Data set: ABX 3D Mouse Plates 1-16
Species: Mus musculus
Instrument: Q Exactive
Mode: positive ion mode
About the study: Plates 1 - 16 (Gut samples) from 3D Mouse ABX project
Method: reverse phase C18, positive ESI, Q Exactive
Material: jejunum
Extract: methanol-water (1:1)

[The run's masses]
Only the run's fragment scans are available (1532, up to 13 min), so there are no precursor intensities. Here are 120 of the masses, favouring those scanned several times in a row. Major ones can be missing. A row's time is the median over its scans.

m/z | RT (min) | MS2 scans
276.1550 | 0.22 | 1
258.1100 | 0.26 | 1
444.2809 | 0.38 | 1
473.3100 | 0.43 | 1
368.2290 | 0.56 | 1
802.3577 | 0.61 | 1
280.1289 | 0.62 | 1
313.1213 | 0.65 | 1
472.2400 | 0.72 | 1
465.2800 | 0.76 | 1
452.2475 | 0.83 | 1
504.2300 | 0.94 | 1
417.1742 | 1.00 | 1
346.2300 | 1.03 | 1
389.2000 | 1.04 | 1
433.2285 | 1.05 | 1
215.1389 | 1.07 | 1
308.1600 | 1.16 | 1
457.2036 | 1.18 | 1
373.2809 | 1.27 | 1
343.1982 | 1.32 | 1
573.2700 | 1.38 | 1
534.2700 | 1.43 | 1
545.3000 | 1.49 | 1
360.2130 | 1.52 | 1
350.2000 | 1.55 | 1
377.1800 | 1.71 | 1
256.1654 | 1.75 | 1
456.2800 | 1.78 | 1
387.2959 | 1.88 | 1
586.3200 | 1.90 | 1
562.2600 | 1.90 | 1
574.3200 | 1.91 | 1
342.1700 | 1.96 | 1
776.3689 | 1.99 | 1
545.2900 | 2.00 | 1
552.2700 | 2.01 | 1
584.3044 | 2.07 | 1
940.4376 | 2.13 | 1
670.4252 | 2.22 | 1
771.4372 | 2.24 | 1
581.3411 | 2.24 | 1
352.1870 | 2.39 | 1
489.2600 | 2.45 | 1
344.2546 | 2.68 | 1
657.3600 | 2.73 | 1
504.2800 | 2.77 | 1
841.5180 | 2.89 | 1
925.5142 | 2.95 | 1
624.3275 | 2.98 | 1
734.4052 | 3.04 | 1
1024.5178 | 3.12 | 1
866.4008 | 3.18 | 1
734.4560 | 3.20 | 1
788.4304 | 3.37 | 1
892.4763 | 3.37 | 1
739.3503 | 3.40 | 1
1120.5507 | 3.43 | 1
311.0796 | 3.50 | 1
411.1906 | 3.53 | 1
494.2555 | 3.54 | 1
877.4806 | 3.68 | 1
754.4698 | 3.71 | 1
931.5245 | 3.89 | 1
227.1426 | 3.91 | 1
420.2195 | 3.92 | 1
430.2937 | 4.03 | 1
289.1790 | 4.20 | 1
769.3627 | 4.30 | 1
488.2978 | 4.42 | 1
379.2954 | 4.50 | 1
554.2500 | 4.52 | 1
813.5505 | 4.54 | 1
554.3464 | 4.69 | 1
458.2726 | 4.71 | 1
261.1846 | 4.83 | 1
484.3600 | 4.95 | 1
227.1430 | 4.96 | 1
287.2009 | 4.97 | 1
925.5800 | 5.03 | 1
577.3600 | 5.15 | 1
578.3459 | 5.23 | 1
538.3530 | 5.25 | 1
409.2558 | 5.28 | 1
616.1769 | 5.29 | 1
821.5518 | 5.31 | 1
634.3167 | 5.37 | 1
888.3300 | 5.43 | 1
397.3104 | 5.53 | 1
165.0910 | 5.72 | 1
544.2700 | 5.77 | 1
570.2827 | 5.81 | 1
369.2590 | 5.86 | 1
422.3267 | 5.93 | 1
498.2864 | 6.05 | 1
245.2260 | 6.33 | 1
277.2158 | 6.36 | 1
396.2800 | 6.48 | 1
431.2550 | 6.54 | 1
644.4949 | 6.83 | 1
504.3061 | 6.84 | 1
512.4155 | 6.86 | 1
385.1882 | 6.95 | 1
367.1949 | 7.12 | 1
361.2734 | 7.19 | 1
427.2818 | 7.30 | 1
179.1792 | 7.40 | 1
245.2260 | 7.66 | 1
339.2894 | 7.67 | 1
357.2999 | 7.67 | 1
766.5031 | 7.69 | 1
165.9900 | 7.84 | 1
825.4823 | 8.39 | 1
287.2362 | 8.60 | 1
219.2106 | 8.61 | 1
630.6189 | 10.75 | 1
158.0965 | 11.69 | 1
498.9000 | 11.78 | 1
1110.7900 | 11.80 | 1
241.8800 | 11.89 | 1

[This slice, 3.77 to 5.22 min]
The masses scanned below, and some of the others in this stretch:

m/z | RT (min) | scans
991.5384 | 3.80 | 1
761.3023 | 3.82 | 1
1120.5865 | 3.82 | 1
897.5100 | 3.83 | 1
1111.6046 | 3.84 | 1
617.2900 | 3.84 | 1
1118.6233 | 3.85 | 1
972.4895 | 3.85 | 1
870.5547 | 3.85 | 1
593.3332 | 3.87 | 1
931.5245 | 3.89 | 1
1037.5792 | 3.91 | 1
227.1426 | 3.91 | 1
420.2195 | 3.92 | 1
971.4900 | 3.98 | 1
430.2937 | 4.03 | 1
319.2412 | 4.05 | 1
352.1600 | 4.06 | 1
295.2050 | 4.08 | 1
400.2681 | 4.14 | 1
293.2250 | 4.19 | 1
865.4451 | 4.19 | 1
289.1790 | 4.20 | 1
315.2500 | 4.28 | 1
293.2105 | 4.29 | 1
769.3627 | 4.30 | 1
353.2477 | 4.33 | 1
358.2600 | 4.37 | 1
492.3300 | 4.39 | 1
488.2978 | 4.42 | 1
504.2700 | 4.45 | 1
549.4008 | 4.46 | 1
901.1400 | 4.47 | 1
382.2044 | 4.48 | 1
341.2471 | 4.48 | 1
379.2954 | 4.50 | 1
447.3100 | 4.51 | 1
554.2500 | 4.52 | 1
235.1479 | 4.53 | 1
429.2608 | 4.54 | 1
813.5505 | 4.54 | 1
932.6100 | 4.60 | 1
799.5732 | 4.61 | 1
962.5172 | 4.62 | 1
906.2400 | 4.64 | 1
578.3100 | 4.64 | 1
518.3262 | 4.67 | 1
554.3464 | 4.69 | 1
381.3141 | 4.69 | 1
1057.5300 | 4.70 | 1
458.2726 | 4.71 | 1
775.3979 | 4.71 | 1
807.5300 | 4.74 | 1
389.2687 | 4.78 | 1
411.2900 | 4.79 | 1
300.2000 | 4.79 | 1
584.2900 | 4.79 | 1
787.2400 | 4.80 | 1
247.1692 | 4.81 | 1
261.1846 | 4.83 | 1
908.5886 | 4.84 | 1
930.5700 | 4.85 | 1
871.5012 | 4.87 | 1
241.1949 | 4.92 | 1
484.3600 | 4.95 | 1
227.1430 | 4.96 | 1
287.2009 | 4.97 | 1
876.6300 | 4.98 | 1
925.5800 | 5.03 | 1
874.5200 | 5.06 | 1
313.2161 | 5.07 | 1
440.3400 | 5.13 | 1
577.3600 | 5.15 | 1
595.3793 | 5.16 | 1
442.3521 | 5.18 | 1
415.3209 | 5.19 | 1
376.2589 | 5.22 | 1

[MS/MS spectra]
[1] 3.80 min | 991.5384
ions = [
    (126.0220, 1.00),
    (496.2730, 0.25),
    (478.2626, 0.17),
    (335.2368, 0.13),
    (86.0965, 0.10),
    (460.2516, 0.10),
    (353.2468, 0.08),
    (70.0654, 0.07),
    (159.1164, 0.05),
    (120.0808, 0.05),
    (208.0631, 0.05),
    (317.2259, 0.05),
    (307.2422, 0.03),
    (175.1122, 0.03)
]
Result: Ion formula probably C52H83N2O12S2+.
Annotated peaks:
- 496.2730: C26H42NO6S+
- 460.2516: C26H38NO4S+
- 159.1164: C12H15+
- 126.0220: C2H8NO3S+
- 120.0808: C8H10N+
- 86.0965: C5H12N+
- 70.0654: C4H8N+

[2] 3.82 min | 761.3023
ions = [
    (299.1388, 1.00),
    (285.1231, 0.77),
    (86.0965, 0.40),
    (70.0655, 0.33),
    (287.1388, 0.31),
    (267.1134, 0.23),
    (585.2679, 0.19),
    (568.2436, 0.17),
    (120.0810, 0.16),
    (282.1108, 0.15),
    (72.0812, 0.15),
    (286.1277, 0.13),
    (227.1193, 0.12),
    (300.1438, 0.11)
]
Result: Tentatively C=CC1=C(C)C(=CC2=NC(Cc3[nH]c(C=C4NC(=O)C(C)=C4C=C)c(C)c3CCC(=O)OC3OC(C(=O)O)C(O)C(O)C3O)C(CCC(=O)O)=C2C)NC1=O or a related isomer (C39H44N4O12, [M+H]+).
Candidates for C39H44N4O12 [M+H]+, with the chance of each:
- C=CC1=C(C)C(=CC2=NC(Cc3[nH]c(C=C4NC(=O)C(C)=C4C=C)c(C)c3CCC(=O)OC3OC(C(=O)O)C(O)C(O)C3O)C(CCC(=O)O)=C2C)NC1=O: 0.24
- Bilirubin glucuronide, C=CC1=C(C)C(=Cc2[nH]c(Cc3[nH]c(C=C4NC(=O)C(C)=C4C=C)c(C)c3CCC(=O)O)c(CCC(=O)OC3OC(C(=O)O)C(O)C(O)C3O)c2C)NC1=O: 0.21
- C=CC1=C(C)C(=Cc2[nH]c(Cc3[nH]c(C=C4NC(=O)C(C)=C4C=C)c(C)c3CCC(=O)OC3C(O)C(O)OC(C(=O)O)C3O)c(CCC(=O)O)c2C)NC1=O: 0.04
- C=CC1=C(C)C(=Cc2[nH]c(Cc3[nH]c(C=C4NC(=O)C(C)=C4C=C)c(C)c3CCC(=O)O)c(CCC(=O)OC3C(O)C(O)OC(C(=O)O)C3O)c2C)NC1=O: 0.04
- not listed: 0.47
Annotated peaks:
- 568.2436: C33H34N3O6+
- 299.1388: C17H19N2O3+
- 287.1388: C16H19N2O3+
- 285.1231: C16H17N2O3+
- 267.1134: C16H15N2O2+
- 120.0810: C8H10N+
- 86.0965: C5H12N+
- 72.0812: C4H10N+
- 70.0655: C4H8N+

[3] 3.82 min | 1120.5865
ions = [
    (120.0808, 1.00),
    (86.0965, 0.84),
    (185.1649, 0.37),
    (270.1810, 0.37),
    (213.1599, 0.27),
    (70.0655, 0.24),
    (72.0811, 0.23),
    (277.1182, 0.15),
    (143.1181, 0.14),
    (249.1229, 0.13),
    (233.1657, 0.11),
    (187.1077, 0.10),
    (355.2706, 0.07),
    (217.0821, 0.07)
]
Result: Low-mass fragments fit 143.1181 C7H15N2O+, 120.0808 C8H10N+, 86.0965 C5H12N+, 72.0811 C4H10N+, 70.0655 C4H8N+. No confident formula. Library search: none.

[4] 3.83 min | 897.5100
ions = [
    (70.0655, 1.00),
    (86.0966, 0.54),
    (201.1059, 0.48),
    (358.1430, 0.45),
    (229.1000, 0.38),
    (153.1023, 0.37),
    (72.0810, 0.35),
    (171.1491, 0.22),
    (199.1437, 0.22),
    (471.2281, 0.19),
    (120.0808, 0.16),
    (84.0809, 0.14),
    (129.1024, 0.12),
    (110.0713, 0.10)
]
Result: Low-mass fragments fit 153.1023 C8H13N2O+, 120.0808 C8H10N+, 110.0713 C5H8N3+, 86.0966 C5H12N+, 84.0809 C5H10N+, 72.0810 C4H10N+, 70.0655 C4H8N+. No confident formula. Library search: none.

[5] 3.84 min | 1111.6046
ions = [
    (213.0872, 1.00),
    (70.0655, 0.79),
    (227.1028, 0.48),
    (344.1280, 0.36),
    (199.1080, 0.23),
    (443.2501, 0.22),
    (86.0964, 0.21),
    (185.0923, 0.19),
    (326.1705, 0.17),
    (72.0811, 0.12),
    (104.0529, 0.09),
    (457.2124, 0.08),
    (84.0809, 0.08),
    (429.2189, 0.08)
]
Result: Ion formula probably C52H84N10NaO15+. Another ion of the same compound would help confirm this.
Annotated peaks:
- 227.1028: C10H15N2O4+
- 213.0872: C9H13N2O4+
- 199.1080: C9H15N2O3+
- 185.0923: C8H13N2O3+
- 86.0964: C5H12N+
- 84.0809: C5H10N+
- 72.0811: C4H10N+
- 70.0655: C4H8N+

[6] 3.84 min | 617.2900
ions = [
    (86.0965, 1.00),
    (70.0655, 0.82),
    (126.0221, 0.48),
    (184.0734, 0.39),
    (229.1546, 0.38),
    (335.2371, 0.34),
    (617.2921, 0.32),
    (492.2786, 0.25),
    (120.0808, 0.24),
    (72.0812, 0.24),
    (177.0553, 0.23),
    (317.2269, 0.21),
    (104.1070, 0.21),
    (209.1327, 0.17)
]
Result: Low-mass fragments fit 120.0808 C8H10N+, 104.1070 C5H14NO+, 86.0965 C5H12N+, 72.0812 C4H10N+, 70.0655 C4H8N+. No confident formula. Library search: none.

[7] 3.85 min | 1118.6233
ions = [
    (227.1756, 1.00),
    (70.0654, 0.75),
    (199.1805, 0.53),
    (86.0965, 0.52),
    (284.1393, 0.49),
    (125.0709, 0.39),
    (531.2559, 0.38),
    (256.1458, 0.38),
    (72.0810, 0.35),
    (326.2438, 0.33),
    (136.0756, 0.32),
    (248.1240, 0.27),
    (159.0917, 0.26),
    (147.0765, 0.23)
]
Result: Ion formula probably C56H84N11O13+. Class: Polypeptides.
Annotated peaks:
- 326.2438: C17H32N3O3+
- 284.1393: C16H18N3O2+
- 256.1458: C17H20O2+•
- 248.1240: C9H18N3O5+
- 227.1756: C12H23N2O2+
- 199.1805: C11H23N2O+
- 159.0917: C10H11N2+
- 147.0765: C5H11N2O3+
- 136.0756: C8H10NO+
- 125.0709: C6H9N2O+
- 86.0965: C5H12N+
- 72.0810: C4H10N+
- 70.0654: C4H8N+

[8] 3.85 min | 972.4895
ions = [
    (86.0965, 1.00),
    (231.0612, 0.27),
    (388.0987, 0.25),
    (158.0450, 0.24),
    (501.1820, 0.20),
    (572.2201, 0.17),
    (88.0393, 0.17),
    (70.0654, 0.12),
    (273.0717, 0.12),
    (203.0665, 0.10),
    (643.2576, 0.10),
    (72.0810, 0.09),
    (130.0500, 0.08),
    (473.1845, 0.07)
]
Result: Low-mass fragments fit 158.0450 C6H8NO4+, 130.0500 C5H8NO3+, 88.0393 C3H6NO2+, 86.0965 C5H12N+, 72.0810 C4H10N+, 70.0654 C4H8N+. No confident formula. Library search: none.

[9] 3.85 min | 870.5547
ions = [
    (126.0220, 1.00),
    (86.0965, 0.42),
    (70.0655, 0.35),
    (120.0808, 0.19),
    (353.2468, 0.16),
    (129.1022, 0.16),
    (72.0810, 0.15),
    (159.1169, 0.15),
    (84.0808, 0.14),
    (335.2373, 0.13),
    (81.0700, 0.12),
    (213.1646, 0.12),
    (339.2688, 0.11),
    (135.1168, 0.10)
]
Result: Low-mass fragments fit 159.1169 C12H15+, 135.1168 C10H15+, 120.0808 C8H10N+, 86.0965 C5H12N+, 84.0808 C5H10N+, 81.0700 C6H9+, 72.0810 C4H10N+, 70.0655 C4H8N+. No confident formula. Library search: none.

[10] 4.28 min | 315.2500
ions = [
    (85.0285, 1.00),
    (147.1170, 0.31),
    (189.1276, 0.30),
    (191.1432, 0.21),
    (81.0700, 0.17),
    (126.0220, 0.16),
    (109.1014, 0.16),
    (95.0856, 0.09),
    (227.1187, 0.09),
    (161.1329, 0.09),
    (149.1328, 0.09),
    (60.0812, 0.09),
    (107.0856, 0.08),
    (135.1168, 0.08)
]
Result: Low-mass fragments fit 109.1014 C8H13+, 107.0856 C8H11+, 95.0856 C7H11+, 85.0285 C4H5O2+, 81.0700 C6H9+, 60.0812 C3H10N+. No confident formula. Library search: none.

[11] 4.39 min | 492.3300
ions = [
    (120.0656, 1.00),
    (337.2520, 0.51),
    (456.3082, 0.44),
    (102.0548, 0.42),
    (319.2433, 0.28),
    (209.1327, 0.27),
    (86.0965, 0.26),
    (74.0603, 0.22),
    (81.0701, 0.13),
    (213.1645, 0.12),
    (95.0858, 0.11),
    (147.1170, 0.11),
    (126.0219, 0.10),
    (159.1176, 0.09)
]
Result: [M+H-H2O]+ of C28H47NO7; probably Thr-CA, CC(O)C(NC(=O)CCC(C)C1CCC2C3C(O)CC4CC(O)CCC4(C)C3CC(O)C12C)C(=O)O or a near isomer. Class: Steroids and steroid derivatives.
Annotated peaks:
- 213.1645: C16H21+
- 209.1327: C16H17+
- 159.1176: C12H15+
- 147.1170: C11H15+
- 120.0656: C4H10NO3+
- 102.0548: C4H8NO2+
- 95.0858: C7H11+
- 86.0965: C5H12N+
- 81.0701: C6H9+
- 74.0603: C3H8NO+

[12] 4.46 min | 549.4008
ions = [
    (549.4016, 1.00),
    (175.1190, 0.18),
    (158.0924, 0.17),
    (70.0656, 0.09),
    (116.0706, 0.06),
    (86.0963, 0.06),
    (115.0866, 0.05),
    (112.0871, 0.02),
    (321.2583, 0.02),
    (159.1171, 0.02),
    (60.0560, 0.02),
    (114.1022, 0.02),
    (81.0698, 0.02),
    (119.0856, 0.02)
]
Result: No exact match. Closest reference: Arg-CA, CC(CCC(=O)NC(CCCNC(=N)N)C(=O)O)C1CCC2C3C(O)CC4CC(O)CCC4(C)C3CC(O)C12C ([M+H-H2O]+ 547.3854), shifted by +2.0157 (+H2). That gives C30H53N4O5+. The link is tentative.
Annotated peaks:
- 549.4016: precursor
- 175.1190: C6H15N4O2+
- 159.1171: C12H15+
- 158.0924: C6H12N3O2+
- 119.0856: C9H11+
- 116.0706: C5H10NO2+
- 115.0866: C5H11N2O+
- 114.1022: C5H12N3+
- 112.0871: C5H10N3+
- 81.0698: C6H9+
- 70.0656: C4H8N+

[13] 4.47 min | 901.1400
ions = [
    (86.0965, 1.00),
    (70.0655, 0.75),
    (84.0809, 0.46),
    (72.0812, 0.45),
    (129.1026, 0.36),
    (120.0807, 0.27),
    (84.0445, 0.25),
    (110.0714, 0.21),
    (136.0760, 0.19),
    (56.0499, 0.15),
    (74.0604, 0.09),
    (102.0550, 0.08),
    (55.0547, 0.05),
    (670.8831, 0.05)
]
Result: Low-mass fragments fit 136.0760 C8H10NO+, 120.0807 C8H10N+, 110.0714 C5H8N3+, 102.0550 C4H8NO2+, 86.0965 C5H12N+, 84.0809 C5H10N+, 84.0445 C4H6NO+, 74.0604 C3H8NO+, 72.0812 C4H10N+, 70.0655 C4H8N+, 56.0499 C3H6N+, 55.0547 C4H7+. No confident formula. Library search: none.

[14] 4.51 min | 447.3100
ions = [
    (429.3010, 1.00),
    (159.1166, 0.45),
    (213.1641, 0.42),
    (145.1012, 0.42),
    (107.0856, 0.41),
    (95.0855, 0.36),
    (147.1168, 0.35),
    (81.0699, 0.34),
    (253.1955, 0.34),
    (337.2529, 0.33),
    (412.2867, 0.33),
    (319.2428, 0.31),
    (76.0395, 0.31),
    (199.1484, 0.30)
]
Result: Likely formula C27H46O7 ([M+H-2H2O]+, ion C27H43O5+).
Candidates for C27H46O7 [M+H-2H2O]+, with the chance of each:
- CC(CCC(=O)OCC(O)CO)C1CCC2C3C(O)CC4CC(O)CCC4(C)C3CC(O)C12C (in silico): 0.14
- CC(CCC(=O)OC(CO)CO)C1CCC2C3C(O)CC4CC(O)CCC4(C)C3CC(O)C12C (in silico): 0.04
- not listed: 0.82
Annotated peaks:
- 429.3010: C27H41O4+ (H2O lost)
- 337.2529: C24H33O+
- 319.2428: C24H31+
- 253.1955: C19H25+
- 213.1641: C16H21+
- 199.1484: C15H19+
- 159.1166: C12H15+
- 147.1168: C11H15+
- 145.1012: C11H13+
- 107.0856: C8H11+
- 95.0855: C7H11+
- 81.0699: C6H9+

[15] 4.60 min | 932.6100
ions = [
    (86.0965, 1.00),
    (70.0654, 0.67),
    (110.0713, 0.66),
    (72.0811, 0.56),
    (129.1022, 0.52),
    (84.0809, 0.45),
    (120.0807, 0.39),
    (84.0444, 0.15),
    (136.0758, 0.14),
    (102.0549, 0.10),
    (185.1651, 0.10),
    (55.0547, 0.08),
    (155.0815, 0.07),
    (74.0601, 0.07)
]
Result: Low-mass fragments fit 155.0815 C7H11N2O2+, 136.0758 C8H10NO+, 120.0807 C8H10N+, 110.0713 C5H8N3+, 102.0549 C4H8NO2+, 86.0965 C5H12N+, 84.0809 C5H10N+, 84.0444 C4H6NO+, 74.0601 C3H8NO+, 72.0811 C4H10N+, 70.0654 C4H8N+, 55.0547 C4H7+. No confident formula. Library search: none.

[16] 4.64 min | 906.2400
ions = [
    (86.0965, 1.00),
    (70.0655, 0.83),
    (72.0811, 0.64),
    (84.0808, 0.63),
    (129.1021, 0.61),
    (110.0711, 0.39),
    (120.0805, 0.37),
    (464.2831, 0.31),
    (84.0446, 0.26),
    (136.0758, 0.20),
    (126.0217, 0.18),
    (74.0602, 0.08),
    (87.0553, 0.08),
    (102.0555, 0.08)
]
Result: Low-mass fragments fit 136.0758 C8H10NO+, 120.0805 C8H10N+, 110.0711 C5H8N3+, 102.0555 C4H8NO2+, 87.0553 C3H7N2O+, 86.0965 C5H12N+, 84.0808 C5H10N+, 84.0446 C4H6NO+, 74.0602 C3H8NO+, 72.0811 C4H10N+, 70.0655 C4H8N+. No confident formula. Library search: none.

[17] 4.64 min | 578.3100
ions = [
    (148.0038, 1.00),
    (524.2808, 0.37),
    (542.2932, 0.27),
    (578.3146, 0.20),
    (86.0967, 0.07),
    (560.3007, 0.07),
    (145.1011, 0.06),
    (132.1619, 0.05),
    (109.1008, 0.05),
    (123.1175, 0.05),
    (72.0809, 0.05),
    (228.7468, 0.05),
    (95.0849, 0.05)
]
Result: Ion formula probably C29H49NNaO7S+. Class: Steroids and steroid derivatives.
Candidates for C29H49NO7S [M+Na]+, with the chance of each:
- CC(=CCCC(C)C1CCC2C3C(O)CC4CC(O)CCC4(C)C3CC(O)C12C)C(=O)NCCS(=O)(=O)O (in silico): 0.10
- not listed: 0.90
Annotated peaks:
- 578.3146: precursor
- 560.3007: C29H47NNaO6S+ (H2O lost)
- 145.1011: C11H13+
- 123.1175: C9H15+
- 109.1008: C8H13+
- 95.0849: C7H11+
- 86.0967: C5H12N+
- 72.0809: C4H10N+

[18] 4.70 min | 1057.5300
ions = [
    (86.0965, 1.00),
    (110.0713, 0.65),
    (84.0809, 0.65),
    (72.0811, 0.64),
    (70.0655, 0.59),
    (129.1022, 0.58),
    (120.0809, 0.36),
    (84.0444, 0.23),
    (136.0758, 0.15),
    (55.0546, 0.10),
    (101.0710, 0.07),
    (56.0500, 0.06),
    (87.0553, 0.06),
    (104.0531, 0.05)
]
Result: Low-mass fragments fit 136.0758 C8H10NO+, 120.0809 C8H10N+, 110.0713 C5H8N3+, 101.0710 C4H9N2O+, 87.0553 C3H7N2O+, 86.0965 C5H12N+, 84.0809 C5H10N+, 84.0444 C4H6NO+, 72.0811 C4H10N+, 70.0655 C4H8N+, 56.0500 C3H6N+, 55.0546 C4H7+. No confident formula. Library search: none.

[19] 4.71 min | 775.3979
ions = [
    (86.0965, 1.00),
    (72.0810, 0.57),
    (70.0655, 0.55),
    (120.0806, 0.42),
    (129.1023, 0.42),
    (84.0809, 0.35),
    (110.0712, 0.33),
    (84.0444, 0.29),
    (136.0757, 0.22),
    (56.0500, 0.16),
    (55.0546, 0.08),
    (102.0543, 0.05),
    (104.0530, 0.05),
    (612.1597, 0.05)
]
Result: Low-mass fragments fit 136.0757 C8H10NO+, 120.0806 C8H10N+, 110.0712 C5H8N3+, 86.0965 C5H12N+, 84.0809 C5H10N+, 84.0444 C4H6NO+, 72.0810 C4H10N+, 70.0655 C4H8N+, 56.0500 C3H6N+, 55.0546 C4H7+. No confident formula. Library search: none.

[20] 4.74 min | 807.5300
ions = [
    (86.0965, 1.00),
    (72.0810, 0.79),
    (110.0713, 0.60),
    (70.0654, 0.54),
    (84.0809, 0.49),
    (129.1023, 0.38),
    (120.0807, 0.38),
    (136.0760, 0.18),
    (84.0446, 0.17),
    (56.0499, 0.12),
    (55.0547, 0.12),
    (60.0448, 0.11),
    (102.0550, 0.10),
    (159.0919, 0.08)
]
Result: Low-mass fragments fit 159.0919 C10H11N2+, 136.0760 C8H10NO+, 120.0807 C8H10N+, 110.0713 C5H8N3+, 102.0550 C4H8NO2+, 86.0965 C5H12N+, 84.0809 C5H10N+, 84.0446 C4H6NO+, 72.0810 C4H10N+, 70.0654 C4H8N+, 60.0448 C2H6NO+, 56.0499 C3H6N+, 55.0547 C4H7+. No confident formula. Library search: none.

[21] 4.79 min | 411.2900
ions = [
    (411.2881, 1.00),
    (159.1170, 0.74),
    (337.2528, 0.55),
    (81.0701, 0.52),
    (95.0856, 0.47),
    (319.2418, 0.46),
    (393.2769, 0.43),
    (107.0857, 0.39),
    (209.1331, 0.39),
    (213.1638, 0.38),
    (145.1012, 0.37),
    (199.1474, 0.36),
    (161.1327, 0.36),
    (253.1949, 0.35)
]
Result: Likely formula C27H42O5 ([M+H-2H2O]+, ion C27H39O3+).
Annotated peaks:
- 411.2881: precursor
- 337.2528: C24H33O+ (C3H6O2 lost)
- 319.2418: C24H31+ (C3H8O3 lost)
- 253.1949: C19H25+
- 213.1638: C16H21+
- 209.1331: C16H17+
- 199.1474: C15H19+
- 161.1327: C12H17+
- 159.1170: C12H15+
- 145.1012: C11H13+
- 107.0857: C8H11+
- 95.0856: C7H11+
- 81.0701: C6H9+

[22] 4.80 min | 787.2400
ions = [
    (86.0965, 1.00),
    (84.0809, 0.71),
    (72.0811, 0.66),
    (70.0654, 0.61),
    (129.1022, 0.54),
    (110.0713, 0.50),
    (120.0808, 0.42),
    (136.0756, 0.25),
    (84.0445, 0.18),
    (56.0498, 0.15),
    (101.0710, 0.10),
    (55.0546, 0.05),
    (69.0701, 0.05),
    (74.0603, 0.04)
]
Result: Low-mass fragments fit 136.0756 C8H10NO+, 120.0808 C8H10N+, 110.0713 C5H8N3+, 101.0710 C4H9N2O+, 86.0965 C5H12N+, 84.0809 C5H10N+, 84.0445 C4H6NO+, 72.0811 C4H10N+, 70.0654 C4H8N+, 56.0498 C3H6N+. No confident formula. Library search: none.

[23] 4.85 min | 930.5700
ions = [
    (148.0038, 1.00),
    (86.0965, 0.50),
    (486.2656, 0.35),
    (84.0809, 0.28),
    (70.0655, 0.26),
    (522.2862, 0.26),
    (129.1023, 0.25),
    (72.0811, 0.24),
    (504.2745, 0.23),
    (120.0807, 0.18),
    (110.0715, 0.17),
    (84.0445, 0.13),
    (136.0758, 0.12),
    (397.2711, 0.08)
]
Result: Low-mass fragments fit 136.0758 C8H10NO+, 120.0807 C8H10N+, 110.0715 C5H8N3+, 86.0965 C5H12N+, 84.0809 C5H10N+, 84.0445 C4H6NO+, 72.0811 C4H10N+, 70.0655 C4H8N+. No confident formula. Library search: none.

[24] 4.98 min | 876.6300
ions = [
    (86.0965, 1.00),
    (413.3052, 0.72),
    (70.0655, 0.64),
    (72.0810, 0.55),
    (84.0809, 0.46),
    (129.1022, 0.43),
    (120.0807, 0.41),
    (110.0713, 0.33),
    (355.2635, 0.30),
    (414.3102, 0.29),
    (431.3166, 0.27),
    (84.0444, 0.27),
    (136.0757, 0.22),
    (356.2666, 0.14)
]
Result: Low-mass fragments fit 136.0757 C8H10NO+, 120.0807 C8H10N+, 110.0713 C5H8N3+, 86.0965 C5H12N+, 84.0809 C5H10N+, 84.0444 C4H6NO+, 72.0810 C4H10N+, 70.0655 C4H8N+. No confident formula. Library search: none.

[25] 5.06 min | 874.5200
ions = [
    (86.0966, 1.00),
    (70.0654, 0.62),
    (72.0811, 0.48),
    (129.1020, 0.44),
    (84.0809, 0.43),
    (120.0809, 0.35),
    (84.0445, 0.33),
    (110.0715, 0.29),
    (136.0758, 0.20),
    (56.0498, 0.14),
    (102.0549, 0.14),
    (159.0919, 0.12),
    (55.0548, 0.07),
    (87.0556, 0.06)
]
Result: Low-mass fragments fit 159.0919 C10H11N2+, 136.0758 C8H10NO+, 120.0809 C8H10N+, 110.0715 C5H8N3+, 102.0549 C4H8NO2+, 87.0556 C3H7N2O+, 86.0966 C5H12N+, 84.0809 C5H10N+, 84.0445 C4H6NO+, 72.0811 C4H10N+, 70.0654 C4H8N+, 56.0498 C3H6N+, 55.0548 C4H7+. No confident formula. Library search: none.

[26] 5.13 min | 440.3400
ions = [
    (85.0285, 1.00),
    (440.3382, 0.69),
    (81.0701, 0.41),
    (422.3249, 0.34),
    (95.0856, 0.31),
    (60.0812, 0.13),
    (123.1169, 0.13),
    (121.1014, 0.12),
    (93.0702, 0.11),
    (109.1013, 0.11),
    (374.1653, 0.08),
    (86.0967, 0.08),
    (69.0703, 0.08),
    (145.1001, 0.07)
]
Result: Low-mass fragments fit 123.1169 C9H15+, 121.1014 C9H13+, 109.1013 C8H13+, 95.0856 C7H11+, 93.0702 C7H9+, 86.0967 C5H12N+, 85.0285 C4H5O2+, 81.0701 C6H9+, 69.0703 C5H9+, 60.0812 C3H10N+. No confident formula. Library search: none.

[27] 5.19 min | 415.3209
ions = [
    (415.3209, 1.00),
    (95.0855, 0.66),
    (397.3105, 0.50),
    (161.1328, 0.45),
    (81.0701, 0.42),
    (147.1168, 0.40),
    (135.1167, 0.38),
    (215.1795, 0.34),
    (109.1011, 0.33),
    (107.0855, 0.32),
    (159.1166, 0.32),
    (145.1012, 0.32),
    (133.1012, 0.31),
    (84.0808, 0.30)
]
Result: Losses from the precursor: H2O to 397.3105. Low-mass fragments fit 161.1328 C12H17+, 159.1166 C12H15+, 147.1168 C11H15+, 145.1012 C11H13+, 135.1167 C10H15+, 133.1012 C10H13+, 109.1011 C8H13+, 107.0855 C8H11+, 95.0855 C7H11+, 84.0808 C5H10N+, 81.0701 C6H9+. No confident formula. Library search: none.

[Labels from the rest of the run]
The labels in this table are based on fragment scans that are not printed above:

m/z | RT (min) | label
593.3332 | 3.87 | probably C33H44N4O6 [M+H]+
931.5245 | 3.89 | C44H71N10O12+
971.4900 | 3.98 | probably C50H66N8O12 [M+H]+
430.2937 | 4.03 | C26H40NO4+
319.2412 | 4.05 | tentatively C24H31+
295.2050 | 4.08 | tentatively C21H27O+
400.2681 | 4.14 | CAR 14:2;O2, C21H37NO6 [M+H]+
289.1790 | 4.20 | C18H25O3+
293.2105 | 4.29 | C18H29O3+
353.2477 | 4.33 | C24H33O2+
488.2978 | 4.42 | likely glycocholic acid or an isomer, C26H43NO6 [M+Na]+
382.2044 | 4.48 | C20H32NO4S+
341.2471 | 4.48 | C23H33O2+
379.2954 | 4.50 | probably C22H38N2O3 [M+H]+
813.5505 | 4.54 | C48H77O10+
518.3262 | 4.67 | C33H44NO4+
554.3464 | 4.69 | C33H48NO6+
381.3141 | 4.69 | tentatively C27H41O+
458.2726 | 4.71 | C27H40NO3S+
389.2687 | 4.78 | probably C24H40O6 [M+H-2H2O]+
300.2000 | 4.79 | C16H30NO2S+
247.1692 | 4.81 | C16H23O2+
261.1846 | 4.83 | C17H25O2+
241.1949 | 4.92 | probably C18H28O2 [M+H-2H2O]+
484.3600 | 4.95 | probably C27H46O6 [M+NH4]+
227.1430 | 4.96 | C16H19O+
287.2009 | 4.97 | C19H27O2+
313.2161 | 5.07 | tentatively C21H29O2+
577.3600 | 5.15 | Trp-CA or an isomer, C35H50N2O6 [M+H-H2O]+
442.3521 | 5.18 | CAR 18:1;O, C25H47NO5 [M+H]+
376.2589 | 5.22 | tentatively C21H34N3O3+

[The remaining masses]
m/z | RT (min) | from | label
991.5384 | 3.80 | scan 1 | tentatively C52H83N2O12S2+
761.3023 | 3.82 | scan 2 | tentatively C=CC1=C(C)C(=CC2=NC(Cc3[nH]c(C=C4NC(=O)C(C)=C4C=C)c(C)c3CCC(=O)OC3OC(C(=O)O)C(O)C(O)C3O)C(CCC(=O)O)=C2C)NC1=O or an isomer, C39H44N4O12 [M+H]+
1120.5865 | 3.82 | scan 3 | no label
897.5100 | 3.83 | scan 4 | no label
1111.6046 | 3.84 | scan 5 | tentatively C52H84N10NaO15+
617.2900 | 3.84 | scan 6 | no label
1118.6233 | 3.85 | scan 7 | tentatively C56H84N11O13+
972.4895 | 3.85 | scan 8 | no label
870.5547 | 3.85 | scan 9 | no label
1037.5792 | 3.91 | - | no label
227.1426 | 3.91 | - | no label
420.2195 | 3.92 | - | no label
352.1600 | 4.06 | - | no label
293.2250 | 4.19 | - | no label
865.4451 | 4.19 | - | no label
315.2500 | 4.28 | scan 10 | no label
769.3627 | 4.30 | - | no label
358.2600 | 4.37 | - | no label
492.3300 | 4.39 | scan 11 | likely Thr-CA or an isomer, C28H47NO7 [M+H-H2O]+
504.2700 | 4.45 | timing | probably [M+K]+ of the molecule that gives 488.2978 (likely glycocholic acid or an isomer)
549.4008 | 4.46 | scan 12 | C30H53N4O5+
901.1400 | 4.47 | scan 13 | no label
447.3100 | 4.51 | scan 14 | probably C27H46O7 [M+H-2H2O]+
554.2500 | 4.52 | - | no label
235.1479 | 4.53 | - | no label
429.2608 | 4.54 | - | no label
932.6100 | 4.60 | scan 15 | no label
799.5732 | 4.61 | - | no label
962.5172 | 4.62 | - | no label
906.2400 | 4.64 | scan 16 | no label
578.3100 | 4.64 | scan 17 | tentatively C29H49NNaO7S+
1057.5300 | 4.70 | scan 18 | no label
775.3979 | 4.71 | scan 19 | no label
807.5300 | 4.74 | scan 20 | no label
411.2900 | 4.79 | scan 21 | probably C27H42O5 [M+H-2H2O]+
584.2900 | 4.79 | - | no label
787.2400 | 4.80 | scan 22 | no label
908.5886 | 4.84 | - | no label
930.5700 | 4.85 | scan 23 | no label
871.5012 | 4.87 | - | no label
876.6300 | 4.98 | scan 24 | no label
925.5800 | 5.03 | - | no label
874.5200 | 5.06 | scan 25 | no label
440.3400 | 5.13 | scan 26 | no label
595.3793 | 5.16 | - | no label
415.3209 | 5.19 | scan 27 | no label

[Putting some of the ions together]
- At 4.42 min, 2 masses probably come from one molecule, likely glycocholic acid or an isomer (C26H43NO6): 488.2978 [M+Na]+ and 504.2700 [M+K]+.